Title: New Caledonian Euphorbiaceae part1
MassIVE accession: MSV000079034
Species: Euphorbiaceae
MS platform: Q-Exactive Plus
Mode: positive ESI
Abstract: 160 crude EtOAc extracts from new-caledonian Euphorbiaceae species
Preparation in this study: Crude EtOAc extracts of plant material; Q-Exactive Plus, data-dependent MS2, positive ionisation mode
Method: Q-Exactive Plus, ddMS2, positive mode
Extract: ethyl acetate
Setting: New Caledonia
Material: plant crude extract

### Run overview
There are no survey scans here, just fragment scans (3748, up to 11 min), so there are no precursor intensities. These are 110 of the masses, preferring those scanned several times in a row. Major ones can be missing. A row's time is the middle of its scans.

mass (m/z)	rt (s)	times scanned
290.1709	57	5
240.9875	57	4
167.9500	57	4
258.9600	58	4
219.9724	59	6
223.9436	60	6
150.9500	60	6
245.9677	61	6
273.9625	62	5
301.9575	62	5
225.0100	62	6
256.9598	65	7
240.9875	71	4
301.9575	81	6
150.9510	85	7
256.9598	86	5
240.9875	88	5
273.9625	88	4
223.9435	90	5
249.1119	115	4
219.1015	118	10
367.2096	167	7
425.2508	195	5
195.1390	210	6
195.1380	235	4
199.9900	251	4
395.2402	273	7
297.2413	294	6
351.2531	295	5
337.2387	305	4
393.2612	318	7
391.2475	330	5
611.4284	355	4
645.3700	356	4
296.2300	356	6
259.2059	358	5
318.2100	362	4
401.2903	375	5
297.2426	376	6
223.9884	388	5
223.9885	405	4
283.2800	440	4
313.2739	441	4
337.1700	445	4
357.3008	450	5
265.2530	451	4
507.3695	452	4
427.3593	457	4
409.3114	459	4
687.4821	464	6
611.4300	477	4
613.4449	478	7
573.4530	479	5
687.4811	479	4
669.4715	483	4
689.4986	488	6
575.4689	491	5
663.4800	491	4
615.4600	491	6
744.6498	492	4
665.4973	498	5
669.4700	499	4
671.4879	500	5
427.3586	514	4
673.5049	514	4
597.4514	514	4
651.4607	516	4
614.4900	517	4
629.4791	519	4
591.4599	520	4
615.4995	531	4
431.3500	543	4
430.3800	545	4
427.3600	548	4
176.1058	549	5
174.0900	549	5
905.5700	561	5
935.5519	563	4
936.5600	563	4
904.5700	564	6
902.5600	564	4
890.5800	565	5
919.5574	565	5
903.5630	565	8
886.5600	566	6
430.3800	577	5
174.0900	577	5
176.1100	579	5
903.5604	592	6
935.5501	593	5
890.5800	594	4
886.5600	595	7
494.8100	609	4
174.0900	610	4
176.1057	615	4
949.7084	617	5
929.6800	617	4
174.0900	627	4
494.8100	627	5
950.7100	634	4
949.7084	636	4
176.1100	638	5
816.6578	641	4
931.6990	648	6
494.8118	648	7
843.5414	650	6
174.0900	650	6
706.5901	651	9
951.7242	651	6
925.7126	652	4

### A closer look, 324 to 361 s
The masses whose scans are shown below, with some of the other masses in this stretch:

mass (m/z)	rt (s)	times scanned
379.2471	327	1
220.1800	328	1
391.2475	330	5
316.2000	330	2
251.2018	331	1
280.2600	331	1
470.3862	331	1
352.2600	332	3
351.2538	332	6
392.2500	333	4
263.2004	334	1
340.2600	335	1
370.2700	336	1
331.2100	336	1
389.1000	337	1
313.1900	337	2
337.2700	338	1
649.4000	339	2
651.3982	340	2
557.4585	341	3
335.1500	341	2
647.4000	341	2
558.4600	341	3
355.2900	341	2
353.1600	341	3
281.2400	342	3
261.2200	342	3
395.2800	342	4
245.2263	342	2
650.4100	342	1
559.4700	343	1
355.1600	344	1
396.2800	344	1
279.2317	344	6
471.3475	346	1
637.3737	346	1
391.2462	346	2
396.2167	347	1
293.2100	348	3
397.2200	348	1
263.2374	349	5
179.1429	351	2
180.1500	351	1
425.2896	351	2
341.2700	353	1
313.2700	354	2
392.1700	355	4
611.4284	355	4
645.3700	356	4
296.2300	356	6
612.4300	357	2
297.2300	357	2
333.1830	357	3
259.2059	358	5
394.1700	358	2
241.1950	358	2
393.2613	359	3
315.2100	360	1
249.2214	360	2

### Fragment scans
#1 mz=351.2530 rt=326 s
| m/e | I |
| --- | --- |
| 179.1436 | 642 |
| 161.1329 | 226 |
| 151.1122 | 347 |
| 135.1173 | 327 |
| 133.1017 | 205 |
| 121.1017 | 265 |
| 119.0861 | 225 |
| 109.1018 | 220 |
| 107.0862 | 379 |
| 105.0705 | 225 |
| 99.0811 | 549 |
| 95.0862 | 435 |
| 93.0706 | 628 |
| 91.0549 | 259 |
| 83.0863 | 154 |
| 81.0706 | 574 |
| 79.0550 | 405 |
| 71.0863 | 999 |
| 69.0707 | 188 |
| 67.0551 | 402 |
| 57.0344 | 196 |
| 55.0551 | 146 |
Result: Tentative: 10-Gingerol (C21H34O4, [M+H]+), CCCCCCCCCC(O)CC(=O)CCc1ccc(O)c(OC)c1, or a close isomer. The spectrum does not place double bonds or branches. Class: Benzenoids > Phenols.
Annotated peaks: 55.0551 C4H7+ | 57.0344 C3H5O+ | 67.0551 C5H7+ | 69.0707 C5H9+ | 71.0863 C5H11+ | 79.0550 C6H7+ | 81.0706 C6H9+ | 83.0863 C6H11+ | 91.0549 C7H7+ | 93.0706 C7H9+ | 95.0862 C7H11+ | 105.0705 C8H9+ | 107.0862 C8H11+ | 109.1018 C8H13+ | 119.0861 C9H11+

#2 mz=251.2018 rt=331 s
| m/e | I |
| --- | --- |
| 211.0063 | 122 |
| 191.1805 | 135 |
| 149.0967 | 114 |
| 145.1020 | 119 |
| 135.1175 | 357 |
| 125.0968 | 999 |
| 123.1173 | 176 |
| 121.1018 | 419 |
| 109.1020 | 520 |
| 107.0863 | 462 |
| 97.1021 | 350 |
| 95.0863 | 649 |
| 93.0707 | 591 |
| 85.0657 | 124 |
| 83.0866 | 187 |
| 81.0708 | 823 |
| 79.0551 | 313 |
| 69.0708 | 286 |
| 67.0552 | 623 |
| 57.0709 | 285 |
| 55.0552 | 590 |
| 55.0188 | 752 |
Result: Low-mass fragments fit 149.0967 C10H13O+, 125.0968 C8H13O+, 123.1173 C9H15+, 109.1020 C8H13+, 107.0863 C8H11+, 97.1021 C7H13+, 95.0863 C7H11+, 93.0707 C7H9+, 85.0657 C5H9O+, 81.0708 C6H9+, 79.0551 C6H7+, 69.0708 C5H9+, 67.0552 C5H7+. No confident formula. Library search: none.

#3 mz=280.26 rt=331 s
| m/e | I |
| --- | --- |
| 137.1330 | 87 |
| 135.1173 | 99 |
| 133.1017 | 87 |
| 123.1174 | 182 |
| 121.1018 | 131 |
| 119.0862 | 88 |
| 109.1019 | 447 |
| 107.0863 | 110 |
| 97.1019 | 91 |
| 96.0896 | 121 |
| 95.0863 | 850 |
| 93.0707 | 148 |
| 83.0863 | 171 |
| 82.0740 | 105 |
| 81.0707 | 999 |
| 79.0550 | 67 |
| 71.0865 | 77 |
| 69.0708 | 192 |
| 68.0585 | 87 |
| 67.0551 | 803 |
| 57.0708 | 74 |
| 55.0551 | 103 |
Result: Low-mass fragments fit 79.0550 C6H7+, 71.0865 C5H11+, 69.0708 C5H9+, 67.0551 C5H7+, 57.0708 C4H9+, 55.0551 C4H7+. No confident formula. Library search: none.

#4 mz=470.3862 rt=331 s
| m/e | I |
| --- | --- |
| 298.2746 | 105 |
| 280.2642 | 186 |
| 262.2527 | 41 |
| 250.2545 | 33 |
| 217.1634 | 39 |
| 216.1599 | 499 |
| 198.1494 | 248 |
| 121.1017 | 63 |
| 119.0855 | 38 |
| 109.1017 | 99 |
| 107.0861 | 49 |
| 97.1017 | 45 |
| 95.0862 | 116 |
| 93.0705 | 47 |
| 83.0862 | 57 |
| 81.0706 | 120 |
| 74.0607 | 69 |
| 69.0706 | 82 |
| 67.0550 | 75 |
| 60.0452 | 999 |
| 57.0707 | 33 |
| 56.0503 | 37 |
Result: Low-mass fragments fit 109.1017 C8H13+, 95.0862 C7H11+, 83.0862 C6H11+, 81.0706 C6H9+, 74.0607 C3H8NO+, 69.0706 C5H9+, 67.0550 C5H7+, 60.0452 C2H6NO+. No confident formula. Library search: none.

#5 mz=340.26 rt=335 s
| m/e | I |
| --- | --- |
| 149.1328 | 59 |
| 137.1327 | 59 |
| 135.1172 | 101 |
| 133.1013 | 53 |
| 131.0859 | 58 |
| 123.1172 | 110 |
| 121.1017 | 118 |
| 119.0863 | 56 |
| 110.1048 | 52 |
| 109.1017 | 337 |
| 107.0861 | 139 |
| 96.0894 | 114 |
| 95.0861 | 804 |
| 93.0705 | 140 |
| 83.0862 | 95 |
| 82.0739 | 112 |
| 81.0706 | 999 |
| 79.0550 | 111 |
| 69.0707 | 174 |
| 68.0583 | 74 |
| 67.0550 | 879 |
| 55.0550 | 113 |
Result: Low-mass fragments fit 149.1328 C11H17+, 137.1327 C10H17+, 131.0859 C10H11+, 123.1172 C9H15+, 119.0863 C9H11+, 109.1017 C8H13+, 107.0861 C8H11+, 95.0861 C7H11+, 93.0705 C7H9+, 83.0862 C6H11+, 81.0706 C6H9+, 79.0550 C6H7+, 69.0707 C5H9+, 67.0550 C5H7+, 55.0550 C4H7+. No confident formula. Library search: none.

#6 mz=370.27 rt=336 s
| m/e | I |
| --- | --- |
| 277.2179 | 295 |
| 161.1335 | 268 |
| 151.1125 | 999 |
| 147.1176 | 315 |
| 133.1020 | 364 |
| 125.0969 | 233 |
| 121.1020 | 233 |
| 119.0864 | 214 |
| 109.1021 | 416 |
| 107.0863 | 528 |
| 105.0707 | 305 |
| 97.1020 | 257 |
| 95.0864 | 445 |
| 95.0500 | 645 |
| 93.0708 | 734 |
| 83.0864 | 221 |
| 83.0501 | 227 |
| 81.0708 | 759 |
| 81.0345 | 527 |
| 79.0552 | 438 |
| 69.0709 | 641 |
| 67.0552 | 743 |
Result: Low-mass fragments fit 161.1335 C12H17+, 151.1125 C10H15O+, 147.1176 C11H15+, 125.0969 C8H13O+, 119.0864 C9H11+, 109.1021 C8H13+, 107.0863 C8H11+, 105.0707 C8H9+, 97.1020 C7H13+, 95.0864 C7H11+, 95.0500 C6H7O+, 93.0708 C7H9+, 83.0864 C6H11+, 83.0501 C5H7O+, 81.0708 C6H9+, 81.0345 C5H5O+, 79.0552 C6H7+, 69.0709 C5H9+. No confident formula. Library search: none.

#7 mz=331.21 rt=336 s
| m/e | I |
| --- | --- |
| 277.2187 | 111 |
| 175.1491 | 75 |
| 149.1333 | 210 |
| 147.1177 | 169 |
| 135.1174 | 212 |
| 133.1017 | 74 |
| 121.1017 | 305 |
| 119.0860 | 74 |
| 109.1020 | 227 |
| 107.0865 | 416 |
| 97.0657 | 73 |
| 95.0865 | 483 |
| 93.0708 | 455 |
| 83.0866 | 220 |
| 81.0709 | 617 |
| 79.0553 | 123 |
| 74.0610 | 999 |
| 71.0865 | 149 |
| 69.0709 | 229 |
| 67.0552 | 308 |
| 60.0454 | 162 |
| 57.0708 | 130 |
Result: Low-mass fragments fit 149.1333 C11H17+, 147.1177 C11H15+, 119.0860 C9H11+, 109.1020 C8H13+, 107.0865 C8H11+, 97.0657 C6H9O+, 95.0865 C7H11+, 93.0708 C7H9+, 81.0709 C6H9+, 74.0610 C3H8NO+, 71.0865 C5H11+, 60.0454 C2H6NO+, 57.0708 C4H9+. No confident formula. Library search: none.

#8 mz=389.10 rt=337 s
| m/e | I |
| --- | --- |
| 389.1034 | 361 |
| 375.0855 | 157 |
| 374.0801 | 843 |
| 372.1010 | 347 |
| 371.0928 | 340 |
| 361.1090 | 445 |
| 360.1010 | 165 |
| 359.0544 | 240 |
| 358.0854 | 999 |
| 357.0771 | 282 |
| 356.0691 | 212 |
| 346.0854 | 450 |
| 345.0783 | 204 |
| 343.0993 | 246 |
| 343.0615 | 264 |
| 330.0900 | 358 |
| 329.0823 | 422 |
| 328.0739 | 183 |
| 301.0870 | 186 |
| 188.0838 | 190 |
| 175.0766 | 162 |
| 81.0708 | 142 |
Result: Low-mass fragments fit 81.0708 C6H9+. No confident formula. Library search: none.

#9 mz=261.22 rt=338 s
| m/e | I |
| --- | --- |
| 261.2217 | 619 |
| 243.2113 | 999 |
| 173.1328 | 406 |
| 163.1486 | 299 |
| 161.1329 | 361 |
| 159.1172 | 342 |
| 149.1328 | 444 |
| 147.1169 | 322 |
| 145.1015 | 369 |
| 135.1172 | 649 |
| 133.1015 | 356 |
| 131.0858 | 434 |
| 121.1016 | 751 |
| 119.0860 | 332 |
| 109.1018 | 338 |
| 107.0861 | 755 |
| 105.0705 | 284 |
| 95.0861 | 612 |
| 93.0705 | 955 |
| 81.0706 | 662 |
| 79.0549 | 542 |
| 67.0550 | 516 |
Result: Lipid FA 18:3 (C18H30O2, [M+H-H2O]+), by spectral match. Double-bond position and branching are not determined. Compound class: fatty acid.
Annotated peaks: 67.0550 C5H7+ | 79.0549 C6H7+ | 81.0706 C6H9+ | 93.0705 C7H9+ | 95.0861 C7H11+ | 105.0705 C8H9+ | 107.0861 C8H11+ | 109.1018 C8H13+ | 119.0860 C9H11+ | 131.0858 C10H11+ | 145.1015 C11H13+ | 147.1169 C11H15+ | 149.1328 C11H17+ | 159.1172 C12H15+ | 161.1329 C12H17+ | 163.1486 C12H19+ (loss of C6H10O) | 173.1328 C13H17+ (loss of C5H12O) | 243.2113 C18H27+ (loss of H2O) | 261.2217 C18H29O+ (precursor)

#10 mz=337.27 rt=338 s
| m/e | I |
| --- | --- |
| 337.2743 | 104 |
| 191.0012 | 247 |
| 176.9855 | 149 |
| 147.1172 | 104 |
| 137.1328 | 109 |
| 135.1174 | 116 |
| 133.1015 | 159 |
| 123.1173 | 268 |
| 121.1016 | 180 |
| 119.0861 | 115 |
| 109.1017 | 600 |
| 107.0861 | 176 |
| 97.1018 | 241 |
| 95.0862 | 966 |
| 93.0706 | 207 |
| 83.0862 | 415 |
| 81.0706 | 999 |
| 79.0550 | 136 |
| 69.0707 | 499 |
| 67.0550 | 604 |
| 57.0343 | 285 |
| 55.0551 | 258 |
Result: Low-mass fragments fit 137.1328 C10H17+, 123.1173 C9H15+, 119.0861 C9H11+, 109.1017 C8H13+, 107.0861 C8H11+, 97.1018 C7H13+, 95.0862 C7H11+, 93.0706 C7H9+, 83.0862 C6H11+, 81.0706 C6H9+, 79.0550 C6H7+, 69.0707 C5H9+, 67.0550 C5H7+, 57.0343 C3H5O+, 55.0551 C4H7+. No confident formula. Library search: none.

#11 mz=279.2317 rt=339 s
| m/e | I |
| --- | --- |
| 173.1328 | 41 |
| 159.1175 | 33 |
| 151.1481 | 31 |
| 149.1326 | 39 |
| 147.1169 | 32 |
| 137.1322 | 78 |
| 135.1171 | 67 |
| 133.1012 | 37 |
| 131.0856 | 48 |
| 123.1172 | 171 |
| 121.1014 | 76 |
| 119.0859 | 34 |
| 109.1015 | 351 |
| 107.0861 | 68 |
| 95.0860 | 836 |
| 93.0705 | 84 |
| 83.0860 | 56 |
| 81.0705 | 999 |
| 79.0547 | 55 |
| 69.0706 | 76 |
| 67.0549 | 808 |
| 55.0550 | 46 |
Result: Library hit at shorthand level: FA 18:3 | C18H30O2 | [M+H]+. Double-bond position and branching are not determined. Compound class: fatty acid.
Annotated peaks: 55.0550 C4H7+ | 67.0549 C5H7+ | 69.0706 C5H9+ | 79.0547 C6H7+ | 81.0705 C6H9+ | 83.0860 C6H11+ | 93.0705 C7H9+ | 95.0860 C7H11+ | 107.0861 C8H11+ | 109.1015 C8H13+ | 119.0859 C9H11+ | 123.1172 C9H15+ | 131.0856 C10H11+ | 137.1322 C10H17+ | 147.1169 C11H15+ | 149.1326 C11H17+ | 151.1481 C11H19+

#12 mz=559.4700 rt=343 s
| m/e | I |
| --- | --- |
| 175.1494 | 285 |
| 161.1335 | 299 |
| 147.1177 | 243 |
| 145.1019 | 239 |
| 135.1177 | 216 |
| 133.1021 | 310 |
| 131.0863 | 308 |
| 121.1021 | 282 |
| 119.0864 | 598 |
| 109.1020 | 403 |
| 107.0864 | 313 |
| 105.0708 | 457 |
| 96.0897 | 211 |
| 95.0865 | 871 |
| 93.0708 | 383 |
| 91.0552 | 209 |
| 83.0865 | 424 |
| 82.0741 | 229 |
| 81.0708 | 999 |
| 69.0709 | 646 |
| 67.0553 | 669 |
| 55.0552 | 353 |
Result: Low-mass fragments fit 161.1335 C12H17+, 147.1177 C11H15+, 145.1019 C11H13+, 131.0863 C10H11+, 119.0864 C9H11+, 109.1020 C8H13+, 107.0864 C8H11+, 105.0708 C8H9+, 95.0865 C7H11+, 93.0708 C7H9+, 91.0552 C7H7+, 83.0865 C6H11+, 81.0708 C6H9+. No confident formula. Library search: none.

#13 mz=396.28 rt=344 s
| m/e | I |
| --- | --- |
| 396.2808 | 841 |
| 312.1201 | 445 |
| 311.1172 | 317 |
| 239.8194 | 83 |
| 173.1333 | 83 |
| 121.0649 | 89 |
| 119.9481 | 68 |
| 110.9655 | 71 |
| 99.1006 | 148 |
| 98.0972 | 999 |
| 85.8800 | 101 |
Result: Low-mass fragments fit 173.1333 C13H17+, 98.0972 C6H12N+. No confident formula. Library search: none.

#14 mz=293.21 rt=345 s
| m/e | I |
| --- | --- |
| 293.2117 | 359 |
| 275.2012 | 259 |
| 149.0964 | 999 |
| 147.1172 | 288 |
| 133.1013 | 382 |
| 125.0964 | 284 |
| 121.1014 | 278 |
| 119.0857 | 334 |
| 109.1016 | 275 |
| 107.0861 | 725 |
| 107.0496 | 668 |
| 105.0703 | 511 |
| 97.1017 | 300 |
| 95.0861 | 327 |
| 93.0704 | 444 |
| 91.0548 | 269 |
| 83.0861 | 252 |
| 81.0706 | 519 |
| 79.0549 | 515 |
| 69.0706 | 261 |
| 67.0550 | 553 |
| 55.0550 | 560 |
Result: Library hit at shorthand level: FA 18:3;O2 | C18H30O4 | [M+H-H2O]+. Only the carbons, unsaturation and extra oxygens of the chain are known. Compound class: fatty acid.
Annotated peaks: 55.0550 C4H7+ | 67.0550 C5H7+ | 69.0706 C5H9+ | 79.0549 C6H7+ | 81.0706 C6H9+ | 83.0861 C6H11+ | 91.0548 C7H7+ | 93.0704 C7H9+ | 95.0861 C7H11+ | 97.1017 C7H13+ | 105.0703 C8H9+ | 107.0496 C7H7O+ | 107.0861 C8H11+ | 109.1016 C8H13+ | 119.0857 C9H11+ | 125.0964 C8H13O+ | 147.1172 C11H15+ | 149.0964 C10H13O+ | 275.2012 C18H27O2+ (loss of H2O) | 293.2117 C18H29O3+ (precursor)

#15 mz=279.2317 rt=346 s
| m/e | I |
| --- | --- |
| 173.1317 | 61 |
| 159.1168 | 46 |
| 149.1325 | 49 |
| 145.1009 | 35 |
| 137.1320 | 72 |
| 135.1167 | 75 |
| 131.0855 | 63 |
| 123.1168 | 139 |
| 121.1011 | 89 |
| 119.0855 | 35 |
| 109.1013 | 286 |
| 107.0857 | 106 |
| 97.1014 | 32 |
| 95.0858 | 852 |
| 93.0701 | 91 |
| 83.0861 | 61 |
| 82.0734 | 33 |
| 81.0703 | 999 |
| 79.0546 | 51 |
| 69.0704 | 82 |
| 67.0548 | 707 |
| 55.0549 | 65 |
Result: Lipid FA 18:3 (C18H30O2, [M+H]+), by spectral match. Double-bond position and branching are not determined. (fatty acid).
Annotated peaks: 55.0549 C4H7+ | 67.0548 C5H7+ | 69.0704 C5H9+ | 79.0546 C6H7+ | 81.0703 C6H9+ | 83.0861 C6H11+ | 93.0701 C7H9+ | 95.0858 C7H11+ | 97.1014 C7H13+ | 107.0857 C8H11+ | 109.1013 C8H13+ | 119.0855 C9H11+ | 123.1168 C9H15+ | 131.0855 C10H11+ | 137.1320 C10H17+ | 145.1009 C11H13+ | 149.1325 C11H17+

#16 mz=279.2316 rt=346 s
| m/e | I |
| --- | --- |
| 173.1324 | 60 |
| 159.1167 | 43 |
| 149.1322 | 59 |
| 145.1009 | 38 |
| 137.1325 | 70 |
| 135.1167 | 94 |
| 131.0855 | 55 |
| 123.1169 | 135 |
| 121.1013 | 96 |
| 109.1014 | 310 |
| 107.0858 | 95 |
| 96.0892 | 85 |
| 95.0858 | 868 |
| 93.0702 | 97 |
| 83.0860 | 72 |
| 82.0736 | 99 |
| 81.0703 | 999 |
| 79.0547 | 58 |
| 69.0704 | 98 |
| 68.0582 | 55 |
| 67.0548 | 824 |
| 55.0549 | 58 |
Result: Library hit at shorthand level: FA 18:2;O | C18H32O3 | [M+H-H2O]+. Belongs to fatty acid.
Annotated peaks: 55.0549 C4H7+ | 67.0548 C5H7+ | 69.0704 C5H9+ | 79.0547 C6H7+ | 81.0703 C6H9+ | 83.0860 C6H11+ | 93.0702 C7H9+ | 95.0858 C7H11+ | 107.0858 C8H11+ | 109.1014 C8H13+ | 123.1169 C9H15+ | 131.0855 C10H11+ | 137.1325 C10H17+ | 145.1009 C11H13+ | 149.1322 C11H17+

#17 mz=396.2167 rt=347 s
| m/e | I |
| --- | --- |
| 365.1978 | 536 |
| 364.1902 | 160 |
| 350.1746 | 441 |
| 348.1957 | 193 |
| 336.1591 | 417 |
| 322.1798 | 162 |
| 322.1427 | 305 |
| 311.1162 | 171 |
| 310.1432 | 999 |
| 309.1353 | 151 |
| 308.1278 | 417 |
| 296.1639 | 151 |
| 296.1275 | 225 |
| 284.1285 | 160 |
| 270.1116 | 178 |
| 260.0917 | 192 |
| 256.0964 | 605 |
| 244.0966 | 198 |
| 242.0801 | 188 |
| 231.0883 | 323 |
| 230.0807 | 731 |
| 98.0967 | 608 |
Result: Low-mass fragments fit 98.0967 C6H12N+. No confident formula. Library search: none.

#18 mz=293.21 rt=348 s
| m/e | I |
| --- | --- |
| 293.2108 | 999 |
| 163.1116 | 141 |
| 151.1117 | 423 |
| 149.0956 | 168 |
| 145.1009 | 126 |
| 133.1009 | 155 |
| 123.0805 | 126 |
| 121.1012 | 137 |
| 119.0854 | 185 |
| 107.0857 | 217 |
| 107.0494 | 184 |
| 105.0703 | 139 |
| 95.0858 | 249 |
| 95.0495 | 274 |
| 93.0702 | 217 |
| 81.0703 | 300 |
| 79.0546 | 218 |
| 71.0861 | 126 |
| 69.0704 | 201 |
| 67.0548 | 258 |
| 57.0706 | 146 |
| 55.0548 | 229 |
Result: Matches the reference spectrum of FA 18:3;O2: C18H30O4, ion [M+H-H2O]+. Belongs to fatty acid.
Annotated peaks: 55.0548 C4H7+ | 57.0706 C4H9+ | 67.0548 C5H7+ | 69.0704 C5H9+ | 71.0861 C5H11+ | 79.0546 C6H7+ | 81.0703 C6H9+ | 93.0702 C7H9+ | 95.0495 C6H7O+ | 95.0858 C7H11+ | 105.0703 C8H9+ | 107.0494 C7H7O+ | 107.0857 C8H11+ | 119.0854 C9H11+ | 123.0805 C8H11O+ | 145.1009 C11H13+ | 149.0956 C10H13O+ | 151.1117 C10H15O+ | 163.1116 C11H15O+ | 293.2108 C18H29O3+ (precursor)

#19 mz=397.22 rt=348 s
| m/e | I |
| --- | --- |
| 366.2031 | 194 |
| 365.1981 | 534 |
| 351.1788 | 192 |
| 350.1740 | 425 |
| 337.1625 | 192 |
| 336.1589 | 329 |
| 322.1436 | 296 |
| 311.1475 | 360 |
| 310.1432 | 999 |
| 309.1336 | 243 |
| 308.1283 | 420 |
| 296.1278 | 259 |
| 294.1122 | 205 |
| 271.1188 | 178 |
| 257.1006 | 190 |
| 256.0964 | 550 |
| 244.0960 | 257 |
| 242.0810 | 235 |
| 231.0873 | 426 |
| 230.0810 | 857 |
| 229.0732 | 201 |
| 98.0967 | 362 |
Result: Likely formula C24H29NO4 ([M+H]+, ion C24H30NO4+). What was isolated is the M+1 isotope of that ion.

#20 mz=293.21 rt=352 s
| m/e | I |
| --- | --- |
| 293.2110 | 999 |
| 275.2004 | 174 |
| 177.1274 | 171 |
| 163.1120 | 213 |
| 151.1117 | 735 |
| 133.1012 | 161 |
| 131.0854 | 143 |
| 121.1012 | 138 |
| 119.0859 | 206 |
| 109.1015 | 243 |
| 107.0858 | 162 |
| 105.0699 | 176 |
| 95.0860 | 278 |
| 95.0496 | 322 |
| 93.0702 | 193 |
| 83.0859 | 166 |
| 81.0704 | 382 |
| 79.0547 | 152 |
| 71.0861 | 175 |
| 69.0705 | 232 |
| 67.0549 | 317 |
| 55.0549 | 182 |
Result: Formula only (level 4): ion C18H29O3+; adduct uncertain.
Annotated peaks: 55.0549 C4H7+ | 67.0549 C5H7+ | 69.0705 C5H9+ | 71.0861 C5H11+ | 79.0547 C6H7+ | 81.0704 C6H9+ | 83.0859 C6H11+ | 93.0702 C7H9+ | 95.0496 C6H7O+ | 95.0860 C7H11+ | 105.0699 C8H9+ | 107.0858 C8H11+ | 109.1015 C8H13+ | 119.0859 C9H11+ | 131.0854 C10H11+ | 151.1117 C10H15O+ | 163.1120 C11H15O+ | 177.1274 C12H17O+ | 275.2004 C18H27O2+ (loss of H2O) | 293.2110 C18H29O3+ (precursor)

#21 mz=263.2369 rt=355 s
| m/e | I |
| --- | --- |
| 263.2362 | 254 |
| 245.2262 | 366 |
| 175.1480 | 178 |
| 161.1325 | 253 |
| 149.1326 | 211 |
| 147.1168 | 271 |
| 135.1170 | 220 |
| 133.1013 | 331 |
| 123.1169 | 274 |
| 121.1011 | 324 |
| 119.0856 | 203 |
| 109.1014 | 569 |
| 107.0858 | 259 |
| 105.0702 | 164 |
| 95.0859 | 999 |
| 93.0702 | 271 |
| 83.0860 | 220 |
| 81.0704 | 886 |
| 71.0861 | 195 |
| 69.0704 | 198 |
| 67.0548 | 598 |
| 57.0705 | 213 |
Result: [M+H]+ of 2,4,6-Tri-tert-butylphenol (C18H30O); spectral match. CC(C)(C)c1cc(C(C)(C)C)c(O)c(C(C)(C)C)c1 Isomers are not excluded. Compound class: Benzenoids > Benzene and substituted derivatives.
Annotated peaks: 57.0705 C4H9+ | 67.0548 C5H7+ | 69.0704 C5H9+ | 81.0704 C6H9+ | 83.0860 C6H11+ | 93.0702 C7H9+ | 95.0859 C7H11+ | 105.0702 C8H9+ | 107.0858 C8H11+ | 109.1014 C8H13+ | 119.0856 C9H11+ | 123.1169 C9H15+ | 147.1168 C11H15+ | 149.1326 C11H17+ | 161.1325 C12H17+ | 175.1480 C13H19+ (loss of C5H12O) | 245.2262 C18H29+ (loss of H2O) | 263.2362 C18H31O+ (precursor)

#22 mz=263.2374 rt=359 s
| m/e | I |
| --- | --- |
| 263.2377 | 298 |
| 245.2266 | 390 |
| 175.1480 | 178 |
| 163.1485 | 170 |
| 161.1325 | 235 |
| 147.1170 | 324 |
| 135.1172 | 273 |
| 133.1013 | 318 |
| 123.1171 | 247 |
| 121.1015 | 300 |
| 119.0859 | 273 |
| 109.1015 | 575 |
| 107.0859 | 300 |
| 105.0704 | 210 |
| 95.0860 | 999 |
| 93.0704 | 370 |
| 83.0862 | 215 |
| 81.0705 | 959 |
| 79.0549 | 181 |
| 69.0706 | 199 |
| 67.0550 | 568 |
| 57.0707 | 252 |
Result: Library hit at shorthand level: FA 18:2 | C18H32O2 | [M+H-H2O]+. Class: fatty acid.
Annotated peaks: 57.0707 C4H9+ | 67.0550 C5H7+ | 69.0706 C5H9+ | 79.0549 C6H7+ | 81.0705 C6H9+ | 83.0862 C6H11+ | 93.0704 C7H9+ | 95.0860 C7H11+ | 105.0704 C8H9+ | 107.0859 C8H11+ | 109.1015 C8H13+ | 119.0859 C9H11+ | 123.1171 C9H15+ | 147.1170 C11H15+ | 161.1325 C12H17+ | 175.1480 C13H19+ (loss of C5H12O) | 263.2377 C18H31O+ (precursor)

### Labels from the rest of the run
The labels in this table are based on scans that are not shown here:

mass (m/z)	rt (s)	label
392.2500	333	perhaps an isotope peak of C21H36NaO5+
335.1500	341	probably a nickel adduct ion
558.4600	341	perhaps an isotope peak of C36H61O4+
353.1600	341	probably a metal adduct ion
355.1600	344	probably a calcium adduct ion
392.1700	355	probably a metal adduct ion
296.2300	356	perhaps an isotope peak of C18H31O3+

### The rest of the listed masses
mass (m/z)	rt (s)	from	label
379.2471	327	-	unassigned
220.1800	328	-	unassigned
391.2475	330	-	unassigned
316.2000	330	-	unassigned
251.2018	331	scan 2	unassigned
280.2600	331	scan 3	unassigned
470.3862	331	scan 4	unassigned
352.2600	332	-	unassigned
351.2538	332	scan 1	tentatively 10-Gingerol or an isomer, C21H34O4 [M+H]+
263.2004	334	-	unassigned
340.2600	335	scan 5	unassigned
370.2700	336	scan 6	unassigned
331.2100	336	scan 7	unassigned
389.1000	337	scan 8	unassigned
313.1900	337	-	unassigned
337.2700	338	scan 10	unassigned
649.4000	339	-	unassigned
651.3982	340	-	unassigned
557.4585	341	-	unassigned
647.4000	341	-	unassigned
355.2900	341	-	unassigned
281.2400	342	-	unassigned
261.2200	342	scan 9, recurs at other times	putatively FA 18:3, C18H30O2 [M+H-H2O]+ (perhaps background, or a peak's tail)
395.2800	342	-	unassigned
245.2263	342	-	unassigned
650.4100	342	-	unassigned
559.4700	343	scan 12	unassigned
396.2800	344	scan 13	unassigned
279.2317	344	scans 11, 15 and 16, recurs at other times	putatively FA 18:3, C18H30O2 [M+H]+ (perhaps background, or a peak's tail)
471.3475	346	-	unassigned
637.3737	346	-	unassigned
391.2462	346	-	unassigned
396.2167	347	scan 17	unassigned
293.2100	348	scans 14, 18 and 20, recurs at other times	putatively FA 18:3;O2, C18H30O4 [M+H-H2O]+ (perhaps background, or a peak's tail)
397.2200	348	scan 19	perhaps an isotope peak of C24H30NO4+
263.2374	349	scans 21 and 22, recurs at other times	putatively 2,4,6-Tri-tert-butylphenol, C18H30O [M+H]+, usually a lab contaminant (perhaps background, or a peak's tail)
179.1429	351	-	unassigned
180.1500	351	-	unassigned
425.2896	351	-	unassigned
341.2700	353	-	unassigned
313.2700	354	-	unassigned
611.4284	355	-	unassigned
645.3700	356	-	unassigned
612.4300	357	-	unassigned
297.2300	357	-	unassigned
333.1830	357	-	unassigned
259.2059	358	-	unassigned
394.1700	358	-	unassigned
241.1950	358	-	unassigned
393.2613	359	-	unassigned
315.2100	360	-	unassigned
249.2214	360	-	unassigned